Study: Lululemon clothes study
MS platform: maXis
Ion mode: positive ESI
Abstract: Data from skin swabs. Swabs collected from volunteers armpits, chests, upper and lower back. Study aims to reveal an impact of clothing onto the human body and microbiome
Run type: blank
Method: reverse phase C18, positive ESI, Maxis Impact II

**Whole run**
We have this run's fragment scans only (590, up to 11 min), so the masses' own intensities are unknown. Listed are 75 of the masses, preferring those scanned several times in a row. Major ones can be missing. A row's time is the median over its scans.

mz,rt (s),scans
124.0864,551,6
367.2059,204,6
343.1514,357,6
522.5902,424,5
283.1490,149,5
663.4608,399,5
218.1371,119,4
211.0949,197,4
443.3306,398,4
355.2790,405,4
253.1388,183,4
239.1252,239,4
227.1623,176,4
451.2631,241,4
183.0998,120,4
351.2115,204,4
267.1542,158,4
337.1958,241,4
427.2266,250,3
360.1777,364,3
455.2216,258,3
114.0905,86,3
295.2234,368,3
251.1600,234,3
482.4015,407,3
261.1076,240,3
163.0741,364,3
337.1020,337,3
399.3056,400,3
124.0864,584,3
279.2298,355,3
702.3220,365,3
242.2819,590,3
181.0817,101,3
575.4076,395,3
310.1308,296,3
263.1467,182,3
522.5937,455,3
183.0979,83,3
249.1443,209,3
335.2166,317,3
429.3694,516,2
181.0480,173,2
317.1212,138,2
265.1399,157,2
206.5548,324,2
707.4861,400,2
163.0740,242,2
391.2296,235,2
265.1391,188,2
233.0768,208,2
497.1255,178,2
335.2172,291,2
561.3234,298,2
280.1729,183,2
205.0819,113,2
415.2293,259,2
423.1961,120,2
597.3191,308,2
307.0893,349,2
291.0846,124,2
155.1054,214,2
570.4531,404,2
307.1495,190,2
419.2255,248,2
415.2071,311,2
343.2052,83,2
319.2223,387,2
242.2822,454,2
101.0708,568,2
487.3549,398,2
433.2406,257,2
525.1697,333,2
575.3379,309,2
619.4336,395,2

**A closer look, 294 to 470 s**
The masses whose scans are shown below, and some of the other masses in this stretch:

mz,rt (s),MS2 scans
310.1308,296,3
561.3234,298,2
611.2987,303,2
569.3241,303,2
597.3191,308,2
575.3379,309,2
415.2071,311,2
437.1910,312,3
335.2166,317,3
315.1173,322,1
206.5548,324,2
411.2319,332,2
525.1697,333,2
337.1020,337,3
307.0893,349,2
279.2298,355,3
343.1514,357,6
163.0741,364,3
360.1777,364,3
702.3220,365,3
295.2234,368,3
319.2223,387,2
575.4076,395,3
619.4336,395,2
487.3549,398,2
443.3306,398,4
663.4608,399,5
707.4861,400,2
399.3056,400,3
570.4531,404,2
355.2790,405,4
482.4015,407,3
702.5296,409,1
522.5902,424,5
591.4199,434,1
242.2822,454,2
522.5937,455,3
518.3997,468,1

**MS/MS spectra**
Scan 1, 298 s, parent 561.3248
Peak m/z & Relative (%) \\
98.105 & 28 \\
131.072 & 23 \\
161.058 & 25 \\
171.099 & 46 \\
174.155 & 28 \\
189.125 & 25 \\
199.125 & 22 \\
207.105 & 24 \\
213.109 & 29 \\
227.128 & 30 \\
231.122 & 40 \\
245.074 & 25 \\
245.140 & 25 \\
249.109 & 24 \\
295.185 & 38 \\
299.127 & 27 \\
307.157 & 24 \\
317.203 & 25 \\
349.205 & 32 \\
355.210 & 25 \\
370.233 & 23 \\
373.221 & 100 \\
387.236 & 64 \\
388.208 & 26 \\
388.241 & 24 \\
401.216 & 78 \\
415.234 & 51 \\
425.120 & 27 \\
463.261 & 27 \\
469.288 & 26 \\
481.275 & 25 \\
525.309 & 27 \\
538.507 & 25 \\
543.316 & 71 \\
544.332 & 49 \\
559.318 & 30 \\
Ion formula probably C28H49O11+.
Peaks:
- 131.072 C6H11O3+
- 189.125 C13H17O+
- 227.128 C12H19O4+
- 231.122 C11H19O5+
- 245.140 C12H21O5+
- 299.127 C18H19O4+
- 307.157 C17H23O5+
- 355.210 C19H31O6+
- 373.221 C19H33O7+
- 387.236 C20H35O7+
- 401.216 C20H33O8+
- 415.234 C21H35O8+
- 481.275 C26H41O8+
- 525.309 C28H45O9+ (2 H2O lost)
- 543.316 C28H47O10+ (H2O lost)

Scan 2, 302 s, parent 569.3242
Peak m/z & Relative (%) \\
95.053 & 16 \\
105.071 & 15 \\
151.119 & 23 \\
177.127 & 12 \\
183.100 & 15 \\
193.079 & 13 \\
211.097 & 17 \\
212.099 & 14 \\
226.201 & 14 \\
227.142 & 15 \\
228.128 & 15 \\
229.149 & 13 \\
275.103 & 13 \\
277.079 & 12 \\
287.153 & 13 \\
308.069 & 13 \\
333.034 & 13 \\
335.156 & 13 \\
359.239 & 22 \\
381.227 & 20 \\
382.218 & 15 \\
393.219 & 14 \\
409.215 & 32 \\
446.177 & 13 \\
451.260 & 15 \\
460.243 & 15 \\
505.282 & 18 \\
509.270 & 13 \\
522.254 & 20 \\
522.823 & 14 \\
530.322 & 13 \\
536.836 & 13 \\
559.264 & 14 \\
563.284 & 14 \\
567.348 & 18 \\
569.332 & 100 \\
Ion formula probably C28H50NaO10+. This ion alone may not settle the call. Some main peaks are unassigned, so the spectrum may be mixed.

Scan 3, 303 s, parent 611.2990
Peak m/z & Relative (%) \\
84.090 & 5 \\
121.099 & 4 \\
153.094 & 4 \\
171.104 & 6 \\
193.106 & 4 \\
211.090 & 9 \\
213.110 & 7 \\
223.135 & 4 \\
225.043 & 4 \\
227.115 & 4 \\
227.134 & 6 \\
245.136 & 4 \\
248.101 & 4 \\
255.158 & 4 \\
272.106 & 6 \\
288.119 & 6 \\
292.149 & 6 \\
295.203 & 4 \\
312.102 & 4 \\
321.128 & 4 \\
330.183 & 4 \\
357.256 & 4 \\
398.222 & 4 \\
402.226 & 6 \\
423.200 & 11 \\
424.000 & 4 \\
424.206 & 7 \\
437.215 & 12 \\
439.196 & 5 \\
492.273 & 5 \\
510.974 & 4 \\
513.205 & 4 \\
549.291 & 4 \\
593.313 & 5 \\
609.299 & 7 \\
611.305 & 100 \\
Ion formula probably C29H48NaO12+.
Peaks:
- 193.106 C8H17O5+
- 223.135 C13H19O3+
- 227.115 C8H19O7+
- 357.256 C27H33+
- 611.305 C29H48NaO12+ (precursor)

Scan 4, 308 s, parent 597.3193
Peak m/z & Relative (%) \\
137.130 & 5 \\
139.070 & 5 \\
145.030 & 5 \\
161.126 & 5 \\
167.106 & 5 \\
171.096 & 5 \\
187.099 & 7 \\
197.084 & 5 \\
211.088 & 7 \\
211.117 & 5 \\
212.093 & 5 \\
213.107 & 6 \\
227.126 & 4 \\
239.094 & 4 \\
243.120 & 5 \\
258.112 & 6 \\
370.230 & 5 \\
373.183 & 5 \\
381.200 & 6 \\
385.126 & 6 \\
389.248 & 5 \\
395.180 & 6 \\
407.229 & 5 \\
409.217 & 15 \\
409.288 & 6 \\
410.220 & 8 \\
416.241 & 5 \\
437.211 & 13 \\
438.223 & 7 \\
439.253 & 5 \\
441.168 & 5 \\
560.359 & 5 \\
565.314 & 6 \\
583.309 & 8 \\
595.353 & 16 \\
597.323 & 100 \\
Ion C29H50NaO11+, likely [M+Na]+ of C29H50O11; structure open. Confidence 0.89. Class: Glycerolipids. This ion alone may not settle the call.
Peaks:
- 145.030 C9H5O2+
- 211.117 C8H19O6+
- 239.094 C12H15O5+
- 389.248 C18H38NaO7+
- 409.217 C20H34NaO7+
- 409.288 C22H42NaO5+
- 437.211 C21H34NaO8+
- 441.168 C19H30NaO10+
- 583.309 C28H48NaO11+ (CH2 lost)
- 597.323 C29H50NaO11+ (precursor)

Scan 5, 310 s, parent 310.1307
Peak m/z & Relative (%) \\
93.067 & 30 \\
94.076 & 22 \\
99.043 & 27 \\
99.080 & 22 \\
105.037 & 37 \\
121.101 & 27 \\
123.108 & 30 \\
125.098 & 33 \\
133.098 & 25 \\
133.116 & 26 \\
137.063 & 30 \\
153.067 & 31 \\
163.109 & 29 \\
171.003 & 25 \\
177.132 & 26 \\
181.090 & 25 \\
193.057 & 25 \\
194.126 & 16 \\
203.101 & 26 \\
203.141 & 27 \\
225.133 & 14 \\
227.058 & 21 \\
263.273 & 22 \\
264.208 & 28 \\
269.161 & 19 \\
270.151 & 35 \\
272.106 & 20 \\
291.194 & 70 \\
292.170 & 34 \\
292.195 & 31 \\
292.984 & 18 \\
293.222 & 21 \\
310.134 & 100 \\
Losses from the precursor: C5H7NO3 to 181.090. Low-mass fragments fit 125.098 C8H13O+. Formula: undetermined. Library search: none.

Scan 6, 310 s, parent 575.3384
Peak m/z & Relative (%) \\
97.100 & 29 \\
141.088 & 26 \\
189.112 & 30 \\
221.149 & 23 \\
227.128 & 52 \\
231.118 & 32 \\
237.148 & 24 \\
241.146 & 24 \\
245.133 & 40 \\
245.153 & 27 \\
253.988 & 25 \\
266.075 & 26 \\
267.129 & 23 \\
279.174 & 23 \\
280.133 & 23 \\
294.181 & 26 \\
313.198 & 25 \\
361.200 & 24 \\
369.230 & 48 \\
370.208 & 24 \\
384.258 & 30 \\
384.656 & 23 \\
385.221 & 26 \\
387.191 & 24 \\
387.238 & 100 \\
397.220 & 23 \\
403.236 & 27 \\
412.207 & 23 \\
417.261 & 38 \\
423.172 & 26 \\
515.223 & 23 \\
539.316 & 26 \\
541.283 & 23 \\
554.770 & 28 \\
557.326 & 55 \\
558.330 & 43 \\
Elutes with scan 4, and the two masses fit one molecule, C29H50O11, as [M+Na]+ there and [M+H]+ here. The ion is then C29H51O11+.
Peaks:
- 97.100 C7H13+
- 189.112 C9H17O4+
- 227.128 C12H19O4+
- 231.118 C18H15+
- 237.148 C14H21O3+
- 241.146 C13H21O4+
- 245.133 C19H17+
- 245.153 C16H21O2+
- 279.174 C20H23O+
- 369.230 C20H33O6+
- 385.221 C20H33O7+
- 387.238 C20H35O7+
- 397.220 C21H33O7+
- 403.236 C20H35O8+
- 539.316 C29H47O9+ (2 H2O lost)
- 557.326 C29H49O10+ (H2O lost)

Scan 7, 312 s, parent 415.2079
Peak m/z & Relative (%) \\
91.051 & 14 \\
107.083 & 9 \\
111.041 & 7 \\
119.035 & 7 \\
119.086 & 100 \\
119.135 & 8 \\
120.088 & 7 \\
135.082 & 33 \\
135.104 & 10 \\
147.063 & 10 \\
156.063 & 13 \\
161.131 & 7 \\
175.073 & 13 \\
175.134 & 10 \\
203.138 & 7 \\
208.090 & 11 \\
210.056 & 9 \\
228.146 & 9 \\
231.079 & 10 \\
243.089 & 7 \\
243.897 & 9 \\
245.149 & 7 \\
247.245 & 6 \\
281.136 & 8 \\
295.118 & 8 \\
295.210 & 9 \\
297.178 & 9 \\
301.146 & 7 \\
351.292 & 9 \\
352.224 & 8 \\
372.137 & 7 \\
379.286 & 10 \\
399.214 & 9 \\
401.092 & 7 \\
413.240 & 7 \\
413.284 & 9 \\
Ion C24H31O6+, likely [M+H]+ of C24H30O6; structure open. A better scan would help confirm this. Confidence 0.72.
Peaks:
- 119.035 C4H7O4+
- 119.086 C9H11+
- 135.082 C9H11O+
- 147.063 C6H11O4+
- 161.131 C12H17+
- 175.073 C11H11O2+
- 175.134 C9H19O3+
- 243.089 C11H15O6+
- 281.136 C15H21O5+
- 295.118 C15H19O6+
- 301.146 C18H21O4+

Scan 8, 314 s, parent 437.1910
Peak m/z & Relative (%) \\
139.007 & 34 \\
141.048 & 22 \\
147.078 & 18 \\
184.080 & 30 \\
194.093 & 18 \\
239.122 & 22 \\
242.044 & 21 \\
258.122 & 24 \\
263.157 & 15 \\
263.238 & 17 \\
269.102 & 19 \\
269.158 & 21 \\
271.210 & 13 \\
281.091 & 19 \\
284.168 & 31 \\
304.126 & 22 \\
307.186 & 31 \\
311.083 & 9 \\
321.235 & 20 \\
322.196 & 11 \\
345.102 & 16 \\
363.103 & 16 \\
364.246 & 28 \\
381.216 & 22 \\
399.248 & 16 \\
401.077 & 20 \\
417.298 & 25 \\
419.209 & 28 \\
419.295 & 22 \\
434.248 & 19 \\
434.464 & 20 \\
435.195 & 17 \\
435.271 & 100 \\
Appears at about the same time as scan 7, and together they fit one molecule, C24H30O6, as [M+H]+ there and [M+Na]+ here. So this ion is probably C24H30NaO6+.

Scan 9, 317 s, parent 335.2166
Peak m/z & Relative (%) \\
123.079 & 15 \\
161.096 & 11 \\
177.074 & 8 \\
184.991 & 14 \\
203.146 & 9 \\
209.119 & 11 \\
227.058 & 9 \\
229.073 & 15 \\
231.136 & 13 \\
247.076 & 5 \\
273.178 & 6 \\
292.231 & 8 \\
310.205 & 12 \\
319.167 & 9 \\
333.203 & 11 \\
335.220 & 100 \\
Ion formula probably C18H32NaO4+. This ion alone may not settle the call.

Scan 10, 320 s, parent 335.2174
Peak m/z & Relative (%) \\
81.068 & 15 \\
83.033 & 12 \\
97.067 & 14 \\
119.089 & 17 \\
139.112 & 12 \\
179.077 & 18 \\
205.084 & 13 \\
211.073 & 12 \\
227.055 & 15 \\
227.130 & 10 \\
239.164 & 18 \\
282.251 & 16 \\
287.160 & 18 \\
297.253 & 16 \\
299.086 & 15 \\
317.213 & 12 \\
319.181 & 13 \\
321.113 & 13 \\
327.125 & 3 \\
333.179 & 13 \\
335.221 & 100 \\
Ion formula probably C18H32NaO4+. This ion alone may not settle the call.

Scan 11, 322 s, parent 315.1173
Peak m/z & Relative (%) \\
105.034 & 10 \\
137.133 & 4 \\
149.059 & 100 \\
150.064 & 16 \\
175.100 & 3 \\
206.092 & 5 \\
Ranked ion formulas (unconfirmed): C13H19N2O7+, score 0.16. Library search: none.

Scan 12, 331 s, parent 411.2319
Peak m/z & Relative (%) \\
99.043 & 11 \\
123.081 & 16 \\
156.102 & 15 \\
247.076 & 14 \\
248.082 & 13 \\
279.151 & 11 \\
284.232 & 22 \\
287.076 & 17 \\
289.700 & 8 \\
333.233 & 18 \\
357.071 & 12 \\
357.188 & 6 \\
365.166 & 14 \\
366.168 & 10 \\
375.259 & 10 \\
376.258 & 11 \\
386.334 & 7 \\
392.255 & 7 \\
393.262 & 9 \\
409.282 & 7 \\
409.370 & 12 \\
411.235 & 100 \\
Composition C20H36NaO7+; not identified further. This ion alone may not settle the call.

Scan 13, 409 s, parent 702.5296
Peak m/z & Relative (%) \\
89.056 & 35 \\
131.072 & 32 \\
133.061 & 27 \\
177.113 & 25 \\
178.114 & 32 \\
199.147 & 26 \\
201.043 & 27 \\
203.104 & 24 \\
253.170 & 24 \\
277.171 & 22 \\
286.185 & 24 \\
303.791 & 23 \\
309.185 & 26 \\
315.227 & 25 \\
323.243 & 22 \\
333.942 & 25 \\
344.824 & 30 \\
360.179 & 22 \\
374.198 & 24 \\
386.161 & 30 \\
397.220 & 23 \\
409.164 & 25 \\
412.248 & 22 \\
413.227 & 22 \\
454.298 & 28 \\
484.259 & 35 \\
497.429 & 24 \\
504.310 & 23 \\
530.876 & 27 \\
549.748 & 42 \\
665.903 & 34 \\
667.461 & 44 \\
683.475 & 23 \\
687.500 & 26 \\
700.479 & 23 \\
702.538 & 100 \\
Ion formula probably C35H76NO12+. A better scan would help confirm this. Some main peaks are unassigned, so the spectrum may be mixed.

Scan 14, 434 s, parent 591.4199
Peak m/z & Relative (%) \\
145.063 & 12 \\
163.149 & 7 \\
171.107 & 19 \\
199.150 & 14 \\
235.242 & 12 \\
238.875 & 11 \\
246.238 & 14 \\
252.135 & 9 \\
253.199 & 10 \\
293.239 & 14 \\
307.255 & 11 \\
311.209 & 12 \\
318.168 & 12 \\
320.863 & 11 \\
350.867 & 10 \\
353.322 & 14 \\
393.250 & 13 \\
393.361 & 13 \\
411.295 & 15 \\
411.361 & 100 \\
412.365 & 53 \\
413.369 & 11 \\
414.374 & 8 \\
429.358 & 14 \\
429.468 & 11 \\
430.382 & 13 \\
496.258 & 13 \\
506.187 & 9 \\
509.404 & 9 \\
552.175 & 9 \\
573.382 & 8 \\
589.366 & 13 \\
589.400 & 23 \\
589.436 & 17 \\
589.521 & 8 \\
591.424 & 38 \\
Ion formula probably C35H59O7+. A better scan would help confirm this.

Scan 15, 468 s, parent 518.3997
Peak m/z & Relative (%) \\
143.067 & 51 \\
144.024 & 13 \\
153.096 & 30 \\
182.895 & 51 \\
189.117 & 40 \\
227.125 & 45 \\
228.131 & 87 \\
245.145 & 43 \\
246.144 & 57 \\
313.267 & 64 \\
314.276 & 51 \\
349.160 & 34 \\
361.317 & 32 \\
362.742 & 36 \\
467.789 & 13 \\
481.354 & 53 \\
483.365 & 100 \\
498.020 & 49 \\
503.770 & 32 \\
Ion formula probably C28H56NO7+. A better scan would help confirm this. Some main peaks are unassigned, so the spectrum may be mixed.

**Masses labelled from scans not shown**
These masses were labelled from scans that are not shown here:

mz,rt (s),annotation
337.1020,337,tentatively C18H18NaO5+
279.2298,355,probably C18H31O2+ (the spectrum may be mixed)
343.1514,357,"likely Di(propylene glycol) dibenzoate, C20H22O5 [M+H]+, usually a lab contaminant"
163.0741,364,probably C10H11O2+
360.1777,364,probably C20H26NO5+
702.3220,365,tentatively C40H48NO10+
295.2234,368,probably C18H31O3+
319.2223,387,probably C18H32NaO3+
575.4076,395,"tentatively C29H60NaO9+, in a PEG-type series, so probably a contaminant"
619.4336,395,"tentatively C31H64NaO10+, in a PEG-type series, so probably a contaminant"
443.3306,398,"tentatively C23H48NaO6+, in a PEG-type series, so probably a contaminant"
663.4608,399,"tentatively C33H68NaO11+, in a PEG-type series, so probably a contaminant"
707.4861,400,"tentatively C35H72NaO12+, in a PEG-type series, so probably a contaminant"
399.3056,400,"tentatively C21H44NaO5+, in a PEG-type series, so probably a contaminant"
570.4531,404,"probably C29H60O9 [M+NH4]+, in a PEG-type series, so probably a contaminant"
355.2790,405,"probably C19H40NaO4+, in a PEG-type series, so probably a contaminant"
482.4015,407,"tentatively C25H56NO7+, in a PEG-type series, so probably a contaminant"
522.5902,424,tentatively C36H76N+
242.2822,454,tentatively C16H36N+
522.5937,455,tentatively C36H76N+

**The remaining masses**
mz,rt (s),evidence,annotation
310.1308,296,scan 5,unknown
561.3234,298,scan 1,tentatively C28H49O11+
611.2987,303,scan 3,tentatively C29H48NaO12+
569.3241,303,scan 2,tentatively C28H50NaO10+ (the spectrum may be mixed)
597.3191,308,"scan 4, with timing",probably [M+Na]+ of the molecule that gives 575.3379 (C29H50O11)
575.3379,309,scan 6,probably C29H50O11 [M+H]+
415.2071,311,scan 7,probably C24H30O6 [M+H]+
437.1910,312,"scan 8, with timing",probably [M+Na]+ of the molecule that gives 415.2071 (C24H30O6)
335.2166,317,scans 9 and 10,tentatively C18H32NaO4+
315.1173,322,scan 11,unknown
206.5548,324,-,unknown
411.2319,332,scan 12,probably C20H36NaO7+
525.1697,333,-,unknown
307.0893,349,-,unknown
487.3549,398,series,"likely a PEG-type polymer or detergent, in a series with steps of C2H4O"
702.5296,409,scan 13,tentatively C35H76NO12+ (the spectrum may be mixed)
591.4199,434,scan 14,tentatively C35H59O7+
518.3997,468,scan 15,tentatively C28H56NO7+ (the spectrum may be mixed)

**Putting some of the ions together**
- At 309 s, 2 masses probably come from one molecule, C29H50O11: 575.3379 [M+H]+ and 597.3191 [M+Na]+.
- At 311 s, 2 masses probably come from one molecule, C24H30O6: 415.2071 [M+H]+ and 437.1910 [M+Na]+.